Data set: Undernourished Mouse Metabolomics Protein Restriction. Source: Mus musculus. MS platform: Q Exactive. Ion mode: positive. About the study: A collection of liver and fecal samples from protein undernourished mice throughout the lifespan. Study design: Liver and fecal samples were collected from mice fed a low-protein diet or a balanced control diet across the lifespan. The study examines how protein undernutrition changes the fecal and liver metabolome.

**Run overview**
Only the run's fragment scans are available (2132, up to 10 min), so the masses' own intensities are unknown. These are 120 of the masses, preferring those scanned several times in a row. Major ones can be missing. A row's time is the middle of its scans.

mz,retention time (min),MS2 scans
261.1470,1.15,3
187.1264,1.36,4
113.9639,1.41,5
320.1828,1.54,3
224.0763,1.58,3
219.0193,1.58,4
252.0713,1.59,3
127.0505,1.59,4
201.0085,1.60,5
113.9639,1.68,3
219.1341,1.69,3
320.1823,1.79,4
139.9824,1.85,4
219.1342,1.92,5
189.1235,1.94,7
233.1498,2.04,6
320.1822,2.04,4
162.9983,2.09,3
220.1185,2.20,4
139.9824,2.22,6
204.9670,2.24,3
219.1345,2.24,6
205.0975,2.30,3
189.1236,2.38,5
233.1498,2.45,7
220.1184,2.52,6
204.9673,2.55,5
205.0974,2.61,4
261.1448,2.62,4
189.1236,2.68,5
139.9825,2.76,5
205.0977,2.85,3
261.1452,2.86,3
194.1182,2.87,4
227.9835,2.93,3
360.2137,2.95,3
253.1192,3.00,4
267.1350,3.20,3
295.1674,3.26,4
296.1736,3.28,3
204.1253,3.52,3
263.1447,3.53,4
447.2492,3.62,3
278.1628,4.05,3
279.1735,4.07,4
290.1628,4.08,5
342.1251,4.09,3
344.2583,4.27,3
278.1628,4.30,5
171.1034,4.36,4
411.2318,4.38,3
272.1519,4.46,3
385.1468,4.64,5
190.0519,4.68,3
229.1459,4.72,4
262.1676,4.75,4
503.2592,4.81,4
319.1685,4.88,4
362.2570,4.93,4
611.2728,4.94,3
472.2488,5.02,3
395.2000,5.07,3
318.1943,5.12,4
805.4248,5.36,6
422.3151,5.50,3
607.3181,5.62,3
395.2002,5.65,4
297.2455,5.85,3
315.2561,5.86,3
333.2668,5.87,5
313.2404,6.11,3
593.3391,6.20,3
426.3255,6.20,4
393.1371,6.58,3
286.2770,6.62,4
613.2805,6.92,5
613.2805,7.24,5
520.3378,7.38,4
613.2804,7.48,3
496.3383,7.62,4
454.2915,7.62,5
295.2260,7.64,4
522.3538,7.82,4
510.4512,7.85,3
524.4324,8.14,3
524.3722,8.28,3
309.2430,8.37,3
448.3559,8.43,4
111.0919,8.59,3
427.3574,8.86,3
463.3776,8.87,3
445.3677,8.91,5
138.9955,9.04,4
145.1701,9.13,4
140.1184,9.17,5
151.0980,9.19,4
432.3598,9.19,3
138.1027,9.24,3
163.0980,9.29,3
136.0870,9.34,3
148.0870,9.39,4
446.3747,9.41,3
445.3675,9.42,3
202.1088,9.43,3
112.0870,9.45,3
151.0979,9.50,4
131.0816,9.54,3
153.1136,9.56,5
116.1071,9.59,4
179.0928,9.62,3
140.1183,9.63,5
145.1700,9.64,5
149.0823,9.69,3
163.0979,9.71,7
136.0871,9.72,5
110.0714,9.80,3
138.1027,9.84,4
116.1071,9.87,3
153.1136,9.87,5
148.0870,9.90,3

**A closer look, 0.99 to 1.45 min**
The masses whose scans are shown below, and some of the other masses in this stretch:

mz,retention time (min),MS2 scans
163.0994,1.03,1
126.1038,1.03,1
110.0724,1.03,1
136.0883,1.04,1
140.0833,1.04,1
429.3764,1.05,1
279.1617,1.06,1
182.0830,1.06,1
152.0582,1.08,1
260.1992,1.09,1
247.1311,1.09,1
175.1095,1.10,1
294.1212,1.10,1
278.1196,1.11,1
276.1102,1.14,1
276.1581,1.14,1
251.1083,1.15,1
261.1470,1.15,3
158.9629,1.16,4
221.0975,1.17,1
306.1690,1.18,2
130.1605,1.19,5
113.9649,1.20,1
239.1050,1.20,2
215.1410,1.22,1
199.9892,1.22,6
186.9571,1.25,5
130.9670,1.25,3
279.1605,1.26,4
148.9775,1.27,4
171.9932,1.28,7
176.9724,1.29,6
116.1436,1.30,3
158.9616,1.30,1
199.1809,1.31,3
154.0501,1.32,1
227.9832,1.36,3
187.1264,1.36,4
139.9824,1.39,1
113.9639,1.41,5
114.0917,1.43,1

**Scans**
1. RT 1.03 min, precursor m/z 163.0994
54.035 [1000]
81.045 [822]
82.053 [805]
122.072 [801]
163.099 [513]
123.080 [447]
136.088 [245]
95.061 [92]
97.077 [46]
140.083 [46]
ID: Best ion formula, uncertain: C8H11N4+. A better scan would help confirm this. Confidence 0.65.
Peak assignments:
163.099 C8H11N4+ (precursor)
136.088 C7H10N3+ (loss of HCN)
122.072 C6H8N3+ (loss of C2H3N)
97.077 C5H9N2+ (loss of C3H2N2)
95.061 C5H7N2+ (loss of C3H4N2)
81.045 C4H5N2+ (loss of C4H6N2)
54.035 C3H4N+

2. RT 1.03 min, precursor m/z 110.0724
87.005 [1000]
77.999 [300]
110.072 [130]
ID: The ion is C5H8N3+. A better scan would help confirm this. Some main peaks are unassigned, so the spectrum may be mixed.

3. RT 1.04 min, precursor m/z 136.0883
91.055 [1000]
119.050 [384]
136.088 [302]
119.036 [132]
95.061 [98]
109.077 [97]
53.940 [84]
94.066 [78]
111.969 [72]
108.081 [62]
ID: The ion is C7H10N3+. A better scan would help confirm this.

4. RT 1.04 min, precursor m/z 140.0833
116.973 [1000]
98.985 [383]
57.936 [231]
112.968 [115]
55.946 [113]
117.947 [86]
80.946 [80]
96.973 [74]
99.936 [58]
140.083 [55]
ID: The ion is C6H10N3O+. A better scan would help confirm this. Some main peaks are unassigned, so the spectrum may be mixed.

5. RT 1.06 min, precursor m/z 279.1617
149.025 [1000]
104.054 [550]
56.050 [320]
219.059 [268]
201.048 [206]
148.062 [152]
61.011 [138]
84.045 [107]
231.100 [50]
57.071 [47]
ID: Likely Dibutyl phthalate, CCCCOC(=O)c1ccccc1C(=O)OCCCC or a close isomer (C16H22O4, [M+H]+).

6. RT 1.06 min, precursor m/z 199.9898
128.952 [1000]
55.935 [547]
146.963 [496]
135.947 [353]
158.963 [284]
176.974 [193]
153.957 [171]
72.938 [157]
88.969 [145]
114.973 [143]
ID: Reads as inorganic or metal-containing ion. Confidence 0.80.

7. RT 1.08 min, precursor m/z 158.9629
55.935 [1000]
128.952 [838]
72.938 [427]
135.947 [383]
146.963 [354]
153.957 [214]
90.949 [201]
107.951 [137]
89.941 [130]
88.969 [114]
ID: Reads as salt cluster ion. Confidence 0.80.

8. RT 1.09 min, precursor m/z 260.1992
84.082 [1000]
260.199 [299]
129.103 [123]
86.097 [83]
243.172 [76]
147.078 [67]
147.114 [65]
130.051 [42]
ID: [M+H]+ of C12H25N3O3; a weak lead is H-Lys-Leu-OH, CC(C)CC(NC(=O)C(N)CCCCN)C(=O)O or something close to it. Confidence 0.57.
Peak assignments:
260.199 C12H26N3O3+ (precursor)
243.172 C12H23N2O3+ (loss of NH3)
147.114 C6H15N2O2+
147.078 C5H11N2O3+
130.051 C5H8NO3+
129.103 C6H13N2O+
86.097 C5H12N+
84.082 C5H10N+

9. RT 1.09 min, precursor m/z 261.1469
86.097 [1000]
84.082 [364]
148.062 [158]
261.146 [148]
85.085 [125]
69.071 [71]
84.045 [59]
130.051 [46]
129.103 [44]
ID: Ion C11H21N2O5+, likely [M+H]+ of C11H20N2O5; structure open. Confidence 0.97.
Peak assignments:
261.146 C11H21N2O5+ (precursor)
148.062 C5H10NO4+
130.051 C5H8NO3+
129.103 C6H13N2O+
86.097 C5H12N+
84.082 C5H10N+
84.045 C4H6NO+
69.071 C5H9+
Candidates for C11H20N2O5 [M+H]+, with the chance of each:
Isoleucylglutamate, CCC(C)C(N)C(=O)NC(CCC(=O)O)C(=O)O: 0.16
Leu-Glu, CC(C)CC(N)C(=O)NC(CCC(=O)O)C(=O)O: 0.08
none of these: 0.76

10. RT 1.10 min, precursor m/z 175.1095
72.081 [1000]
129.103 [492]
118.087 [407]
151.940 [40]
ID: Likely Gly-Val, CC(C)C(NC(=O)CN)C(=O)O or a close isomer (C7H14N2O3, [M+H]+). Confidence 0.81.
Peak assignments:
129.103 C6H13N2O+ (loss of CH2O2)
118.087 C5H12NO2+ (loss of C2H3NO)
72.081 C4H10N+

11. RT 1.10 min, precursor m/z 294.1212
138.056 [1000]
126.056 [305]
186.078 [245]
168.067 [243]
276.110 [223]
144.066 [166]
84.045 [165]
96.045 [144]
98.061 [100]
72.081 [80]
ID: Tentatively N-Acetylmuramic Acid, CC(=O)NC1C(O)OC(CO)C(O)C1OC(C)C(=O)O (C11H19NO8, [M+H]+). Confidence 0.65.
Peak assignments:
276.110 C11H18NO7+ (loss of H2O)
186.078 C8H12NO4+
168.067 C8H10NO3+
144.066 C6H10NO3+
138.056 C7H8NO2+
126.056 C6H8NO2+
98.061 C5H8NO+
96.045 C5H6NO+
84.045 C4H6NO+
72.081 C4H10N+
Candidates for C11H19NO8 [M+H]+, with the chance of each:
N-Acetylmuramic Acid, CC(=O)NC1C(O)OC(CO)C(O)C1OC(C)C(=O)O: 0.86
none of these: 0.14

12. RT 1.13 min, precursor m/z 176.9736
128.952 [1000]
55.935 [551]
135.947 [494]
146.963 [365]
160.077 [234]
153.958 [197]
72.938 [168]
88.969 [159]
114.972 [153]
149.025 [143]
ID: Reads as inorganic or metal-containing ion. Confidence 0.80.

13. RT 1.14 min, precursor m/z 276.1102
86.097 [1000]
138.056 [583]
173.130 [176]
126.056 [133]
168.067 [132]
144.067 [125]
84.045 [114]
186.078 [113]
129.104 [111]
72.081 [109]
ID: Tentatively N-Acetylmuramic Acid, CC(=O)NC1C(O)OC(CO)C(O)C1OC(C)C(=O)O (C11H19NO8, [M+H-H2O]+). Confidence 0.60.
Peak assignments:
186.078 C8H12NO4+ (loss of C3H6O3)
168.067 C8H10NO3+
144.067 C6H10NO3+
138.056 C7H8NO2+
126.056 C6H8NO2+
86.097 C5H12N+
84.045 C4H6NO+
72.081 C4H10N+
Candidates, with the chance of each:
N-Acetylmuramic Acid, CC(=O)NC1C(O)OC(CO)C(O)C1OC(C)C(=O)O as [M+H-H2O]+: 0.67
CC(O)=NC1C2OCC(O2)C(O)C1OC(C)C(=O)O as [M+H]+: 0.18
none of these: 0.15

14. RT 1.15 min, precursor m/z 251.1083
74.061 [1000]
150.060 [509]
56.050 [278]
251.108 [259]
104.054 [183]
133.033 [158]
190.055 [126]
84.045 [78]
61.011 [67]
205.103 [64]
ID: Likely Thr-Met, CSCCC(NC(=O)C(N)C(C)O)C(=O)O or a close isomer (C9H18N2O4S, [M+H]+). Confidence 0.82.
Peak assignments:
251.108 C9H19N2O4S+ (precursor)
205.103 C8H17N2O2S+ (loss of CH2O2)
190.055 C7H12NO3S+ (loss of C2H7NO)
150.060 C5H12NO2S+
133.033 C5H9O2S+
104.054 C4H10NS+
84.045 C4H6NO+
74.061 C3H8NO+
61.011 C2H5S+
56.050 C3H6N+

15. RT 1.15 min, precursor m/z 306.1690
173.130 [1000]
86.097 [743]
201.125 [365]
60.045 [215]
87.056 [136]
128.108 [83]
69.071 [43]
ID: Ion C12H24N3O6+, likely [M+H]+ of C12H23N3O6; structure open. Confidence 1.00.
Peak assignments:
201.125 C9H17N2O3+
173.130 C8H17N2O2+
128.108 C7H14NO+
87.056 C3H7N2O+
86.097 C5H12N+
69.071 C5H9+
60.045 C2H6NO+
Candidates for C12H23N3O6 [M+H]+, with the chance of each:
Ser-Leu-Ser, CC(C)CC(NC(=O)C(N)CO)C(=O)NC(CO)C(=O)O: 0.08
Ser-Ile-Ser, CCC(C)C(NC(=O)C(N)CO)C(=O)NC(CO)C(=O)O: 0.07
none of these: 0.85

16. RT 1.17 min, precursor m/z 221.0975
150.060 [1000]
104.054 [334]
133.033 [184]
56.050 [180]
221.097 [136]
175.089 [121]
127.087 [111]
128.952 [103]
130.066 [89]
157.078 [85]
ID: [M+H]+ of C8H16N2O3S; a weak lead is Alanyl-methionine, CSCCC(NC(=O)C(C)N)C(=O)O or something close to it. Confidence 0.68.
Peak assignments:
221.097 C8H17N2O3S+ (precursor)
175.089 C7H15N2OS+ (loss of CH2O2)
150.060 C5H12NO2S+ (loss of C3H5NO)
133.033 C5H9O2S+ (loss of C3H8N2O)
127.087 C6H11N2O+ (loss of C2H6O2S)
104.054 C4H10NS+
56.050 C3H6N+

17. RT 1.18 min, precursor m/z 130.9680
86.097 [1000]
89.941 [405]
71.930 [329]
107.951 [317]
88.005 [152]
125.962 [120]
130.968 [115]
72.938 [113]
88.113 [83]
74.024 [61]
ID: Reads as iron adduct ion (FeC2H5NO2+). Confidence 0.97.

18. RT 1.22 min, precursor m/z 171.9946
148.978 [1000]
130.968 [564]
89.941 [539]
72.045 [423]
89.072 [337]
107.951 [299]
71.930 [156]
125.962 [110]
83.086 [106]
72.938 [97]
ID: Reads as inorganic or metal-containing ion. Confidence 0.80.

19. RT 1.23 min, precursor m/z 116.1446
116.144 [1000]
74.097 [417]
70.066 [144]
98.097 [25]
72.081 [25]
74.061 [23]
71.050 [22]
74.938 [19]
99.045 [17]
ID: Ion C7H18N+, likely [M+H]+ of C7H17N; structure open. A better scan would help confirm this. Confidence 0.90.
Peak assignments:
116.144 C7H18N+ (precursor)
74.097 C4H12N+ (loss of C3H6)
72.081 C4H10N+ (loss of C3H8)
Candidates for C7H17N [M+H]+, with the chance of each:
N,N-diethylpropan-2-amine, CCN(CC)C(C)C: 0.08
N-methyl-N-propan-2-ylpropan-2-amine, CC(C)N(C)C(C)C: 0.07
CCCN(CC)CC: 0.05
methanidyl(dipropyl)azanium, [CH2-][NH+](CCC)CCC: 0.03
none of these: 0.77

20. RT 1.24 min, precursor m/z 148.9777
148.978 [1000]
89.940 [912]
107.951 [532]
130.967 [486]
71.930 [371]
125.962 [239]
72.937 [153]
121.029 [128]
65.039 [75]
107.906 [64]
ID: Reads as inorganic or metal-containing ion. Confidence 0.80.

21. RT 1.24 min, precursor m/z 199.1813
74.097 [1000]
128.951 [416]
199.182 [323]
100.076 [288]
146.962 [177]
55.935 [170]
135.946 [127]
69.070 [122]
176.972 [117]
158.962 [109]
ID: Ion C11H23N2O+, likely [M+H]+ of C11H22N2O; structure open. A better scan would help confirm this. Confidence 0.89.
Peak assignments:
199.182 C11H23N2O+ (precursor)
100.076 C5H10NO+ (loss of C6H13N)
74.097 C4H12N+
69.070 C5H9+
Candidates for C11H22N2O [M+H]+, with the chance of each:
3-cyclohexyl-1,1-diethylurea, CCN(CC)C(=O)NC1CCCCC1: 0.25
none of these: 0.75

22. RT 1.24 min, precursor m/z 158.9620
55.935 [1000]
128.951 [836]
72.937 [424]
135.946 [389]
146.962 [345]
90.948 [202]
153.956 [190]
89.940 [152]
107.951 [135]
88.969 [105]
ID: Reads as salt cluster ion. Confidence 0.80.

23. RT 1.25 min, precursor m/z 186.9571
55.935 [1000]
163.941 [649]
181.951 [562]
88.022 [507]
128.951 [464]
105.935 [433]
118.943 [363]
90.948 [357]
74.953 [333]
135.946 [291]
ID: Reads as inorganic or metal-containing ion. Confidence 0.80.

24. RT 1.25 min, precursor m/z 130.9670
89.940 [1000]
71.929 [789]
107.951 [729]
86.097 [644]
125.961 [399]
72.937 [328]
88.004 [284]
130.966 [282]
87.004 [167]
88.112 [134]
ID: Reads as iron adduct ion (FeC2H5NO2+). Confidence 0.97.

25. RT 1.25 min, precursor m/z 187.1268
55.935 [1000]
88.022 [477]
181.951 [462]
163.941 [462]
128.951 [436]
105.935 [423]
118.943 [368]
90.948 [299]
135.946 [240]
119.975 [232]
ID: Reads as inorganic or metal-containing ion. A better scan would help confirm this. Confidence 0.78.

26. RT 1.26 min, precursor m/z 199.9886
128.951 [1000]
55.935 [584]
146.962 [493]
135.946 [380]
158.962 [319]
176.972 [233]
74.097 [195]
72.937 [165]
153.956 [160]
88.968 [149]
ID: Reads as inorganic or metal-containing ion. Confidence 0.80.

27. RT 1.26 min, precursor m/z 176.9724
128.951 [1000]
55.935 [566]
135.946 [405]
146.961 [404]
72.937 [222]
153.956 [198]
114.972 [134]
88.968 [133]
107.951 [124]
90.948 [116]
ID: Reads as inorganic or metal-containing ion. Confidence 0.80.

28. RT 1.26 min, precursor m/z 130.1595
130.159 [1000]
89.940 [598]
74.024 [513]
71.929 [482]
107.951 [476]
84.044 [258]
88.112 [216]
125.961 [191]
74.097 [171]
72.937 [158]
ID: The ion is C8H20N+. Some main peaks are unassigned, so the spectrum may be mixed.

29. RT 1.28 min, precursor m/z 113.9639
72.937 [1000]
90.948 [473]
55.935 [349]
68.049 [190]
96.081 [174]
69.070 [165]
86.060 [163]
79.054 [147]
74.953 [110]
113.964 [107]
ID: Reads as iron adduct ion (FeC2H4NO+). Confidence 0.97.

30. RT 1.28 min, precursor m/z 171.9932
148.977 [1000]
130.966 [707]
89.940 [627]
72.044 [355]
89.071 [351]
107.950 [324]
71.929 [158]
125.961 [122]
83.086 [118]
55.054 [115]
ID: Reads as inorganic or metal-containing ion. Confidence 0.80.

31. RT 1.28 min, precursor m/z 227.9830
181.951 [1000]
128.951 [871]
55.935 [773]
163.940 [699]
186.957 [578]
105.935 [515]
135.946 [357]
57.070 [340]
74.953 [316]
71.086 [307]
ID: Reads as inorganic or metal-containing ion. Confidence 0.80.

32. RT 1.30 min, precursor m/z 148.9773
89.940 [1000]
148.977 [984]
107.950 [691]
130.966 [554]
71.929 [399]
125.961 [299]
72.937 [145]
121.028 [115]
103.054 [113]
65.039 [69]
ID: Reads as inorganic or metal-containing ion. Confidence 0.80.

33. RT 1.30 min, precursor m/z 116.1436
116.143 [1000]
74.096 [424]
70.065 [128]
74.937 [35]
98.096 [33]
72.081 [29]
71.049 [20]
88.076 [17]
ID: Ion C7H18N+, likely [M+H]+ of C7H17N; structure open. A better scan would help confirm this. Confidence 0.90.
Peak assignments:
116.143 C7H18N+ (precursor)
74.096 C4H12N+ (loss of C3H6)
72.081 C4H10N+ (loss of C3H8)
Candidates for C7H17N [M+H]+, with the chance of each:
N,N-diethylpropan-2-amine, CCN(CC)C(C)C: 0.08
N-methyl-N-propan-2-ylpropan-2-amine, CC(C)N(C)C(C)C: 0.07
CCCN(CC)CC: 0.05
methanidyl(dipropyl)azanium, [CH2-][NH+](CCC)CCC: 0.03
none of these: 0.77

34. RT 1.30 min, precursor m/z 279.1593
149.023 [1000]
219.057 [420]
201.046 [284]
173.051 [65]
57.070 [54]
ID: Best ion formula, uncertain: C16H23O4+. A better scan would help confirm this. Confidence 0.74.
Peak assignments:
149.023 C8H5O3+
57.070 C4H9+
Candidates for C16H22O4 [M+H]+, with the chance of each:
Dibutyl phthalate, CCCCOC(=O)c1ccccc1C(=O)OCCCC: 0.24
O=C1CCC2(CC1)OOC1(O2)C2CC3CC(C2)CC1C3: 0.10
Diisobutyl phthalate, CC(C)COC(=O)c1ccccc1C(=O)OCC(C)C: 0.08
Octyl hydrogen phthalate, CCCCCCCCOC(=O)c1ccccc1C(=O)O: 0.04
none of these: 0.54

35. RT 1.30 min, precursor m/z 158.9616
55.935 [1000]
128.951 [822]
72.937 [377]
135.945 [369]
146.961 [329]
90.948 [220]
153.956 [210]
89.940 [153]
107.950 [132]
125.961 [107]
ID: Reads as salt cluster ion. Confidence 0.80.

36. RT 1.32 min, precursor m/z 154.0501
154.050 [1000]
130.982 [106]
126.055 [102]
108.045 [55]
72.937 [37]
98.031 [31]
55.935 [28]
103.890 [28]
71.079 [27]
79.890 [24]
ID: Best ion formula, uncertain: C7H8NO3+.

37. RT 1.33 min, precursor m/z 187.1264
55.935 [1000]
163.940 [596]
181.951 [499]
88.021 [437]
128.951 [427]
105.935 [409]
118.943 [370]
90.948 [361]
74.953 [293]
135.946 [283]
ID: Reads as inorganic or metal-containing ion. A better scan would help confirm this. Confidence 0.67.

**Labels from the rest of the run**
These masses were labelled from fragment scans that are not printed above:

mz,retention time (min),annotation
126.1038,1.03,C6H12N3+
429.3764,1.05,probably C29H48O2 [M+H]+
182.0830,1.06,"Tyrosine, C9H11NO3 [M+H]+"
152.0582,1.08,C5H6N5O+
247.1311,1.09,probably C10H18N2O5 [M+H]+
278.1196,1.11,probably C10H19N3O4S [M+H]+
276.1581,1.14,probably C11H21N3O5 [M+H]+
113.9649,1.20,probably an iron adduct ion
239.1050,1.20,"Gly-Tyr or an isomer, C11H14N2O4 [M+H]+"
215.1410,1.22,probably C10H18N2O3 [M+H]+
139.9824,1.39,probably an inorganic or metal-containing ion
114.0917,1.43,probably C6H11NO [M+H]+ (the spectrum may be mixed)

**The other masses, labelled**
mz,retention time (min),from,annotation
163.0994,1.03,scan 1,tentatively C8H11N4+
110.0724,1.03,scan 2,probably C5H8N3+ (the spectrum may be mixed)
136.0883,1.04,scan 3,probably C7H10N3+
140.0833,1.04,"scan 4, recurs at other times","probably C6H10N3O+ (the spectrum may be mixed) (perhaps background, or a peak's tail)"
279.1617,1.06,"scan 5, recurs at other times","likely Dibutyl phthalate or an isomer, C16H22O4 [M+H]+, usually a lab contaminant (perhaps background, or a peak's tail)"
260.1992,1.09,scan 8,"tentatively H-Lys-Leu-OH or an isomer, C12H25N3O3 [M+H]+"
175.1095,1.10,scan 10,"likely Gly-Val or an isomer, C7H14N2O3 [M+H]+"
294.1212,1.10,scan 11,"tentatively N-Acetylmuramic Acid, C11H19NO8 [M+H]+"
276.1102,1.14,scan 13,"tentatively N-Acetylmuramic Acid, C11H19NO8 [M+H-H2O]+"
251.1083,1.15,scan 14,"likely Thr-Met or an isomer, C9H18N2O4S [M+H]+"
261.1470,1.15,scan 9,probably C11H20N2O5 [M+H]+
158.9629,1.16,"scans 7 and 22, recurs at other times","probably a salt cluster ion (perhaps background, or a peak's tail)"
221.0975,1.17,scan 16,"tentatively Alanyl-methionine or an isomer, C8H16N2O3S [M+H]+"
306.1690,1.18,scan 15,probably C12H23N3O6 [M+H]+
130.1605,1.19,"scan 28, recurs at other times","probably C8H20N+ (the spectrum may be mixed) (perhaps background, or a peak's tail)"
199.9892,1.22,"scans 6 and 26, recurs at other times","probably an inorganic or metal-containing ion (perhaps background, or a peak's tail)"
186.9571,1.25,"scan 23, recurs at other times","probably an inorganic or metal-containing ion (perhaps background, or a peak's tail)"
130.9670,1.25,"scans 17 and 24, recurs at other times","probably an iron adduct ion (perhaps background, or a peak's tail)"
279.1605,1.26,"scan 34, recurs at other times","tentatively C16H23O4+ (perhaps background, or a peak's tail)"
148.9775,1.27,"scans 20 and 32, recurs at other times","probably an inorganic or metal-containing ion (perhaps background, or a peak's tail)"
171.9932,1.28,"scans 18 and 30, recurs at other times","probably an inorganic or metal-containing ion (perhaps background, or a peak's tail)"
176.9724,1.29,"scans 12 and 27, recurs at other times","probably an inorganic or metal-containing ion (perhaps background, or a peak's tail)"
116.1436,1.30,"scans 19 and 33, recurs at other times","probably C7H17N [M+H]+ (perhaps background, or a peak's tail)"
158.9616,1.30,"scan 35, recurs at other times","probably a salt cluster ion (perhaps background, or a peak's tail)"
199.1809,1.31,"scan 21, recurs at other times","probably C11H22N2O [M+H]+ (perhaps background, or a peak's tail)"
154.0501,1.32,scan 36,tentatively C7H8NO3+
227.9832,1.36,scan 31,probably an inorganic or metal-containing ion
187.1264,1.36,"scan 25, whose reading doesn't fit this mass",unknown
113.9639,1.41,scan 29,probably an iron adduct ion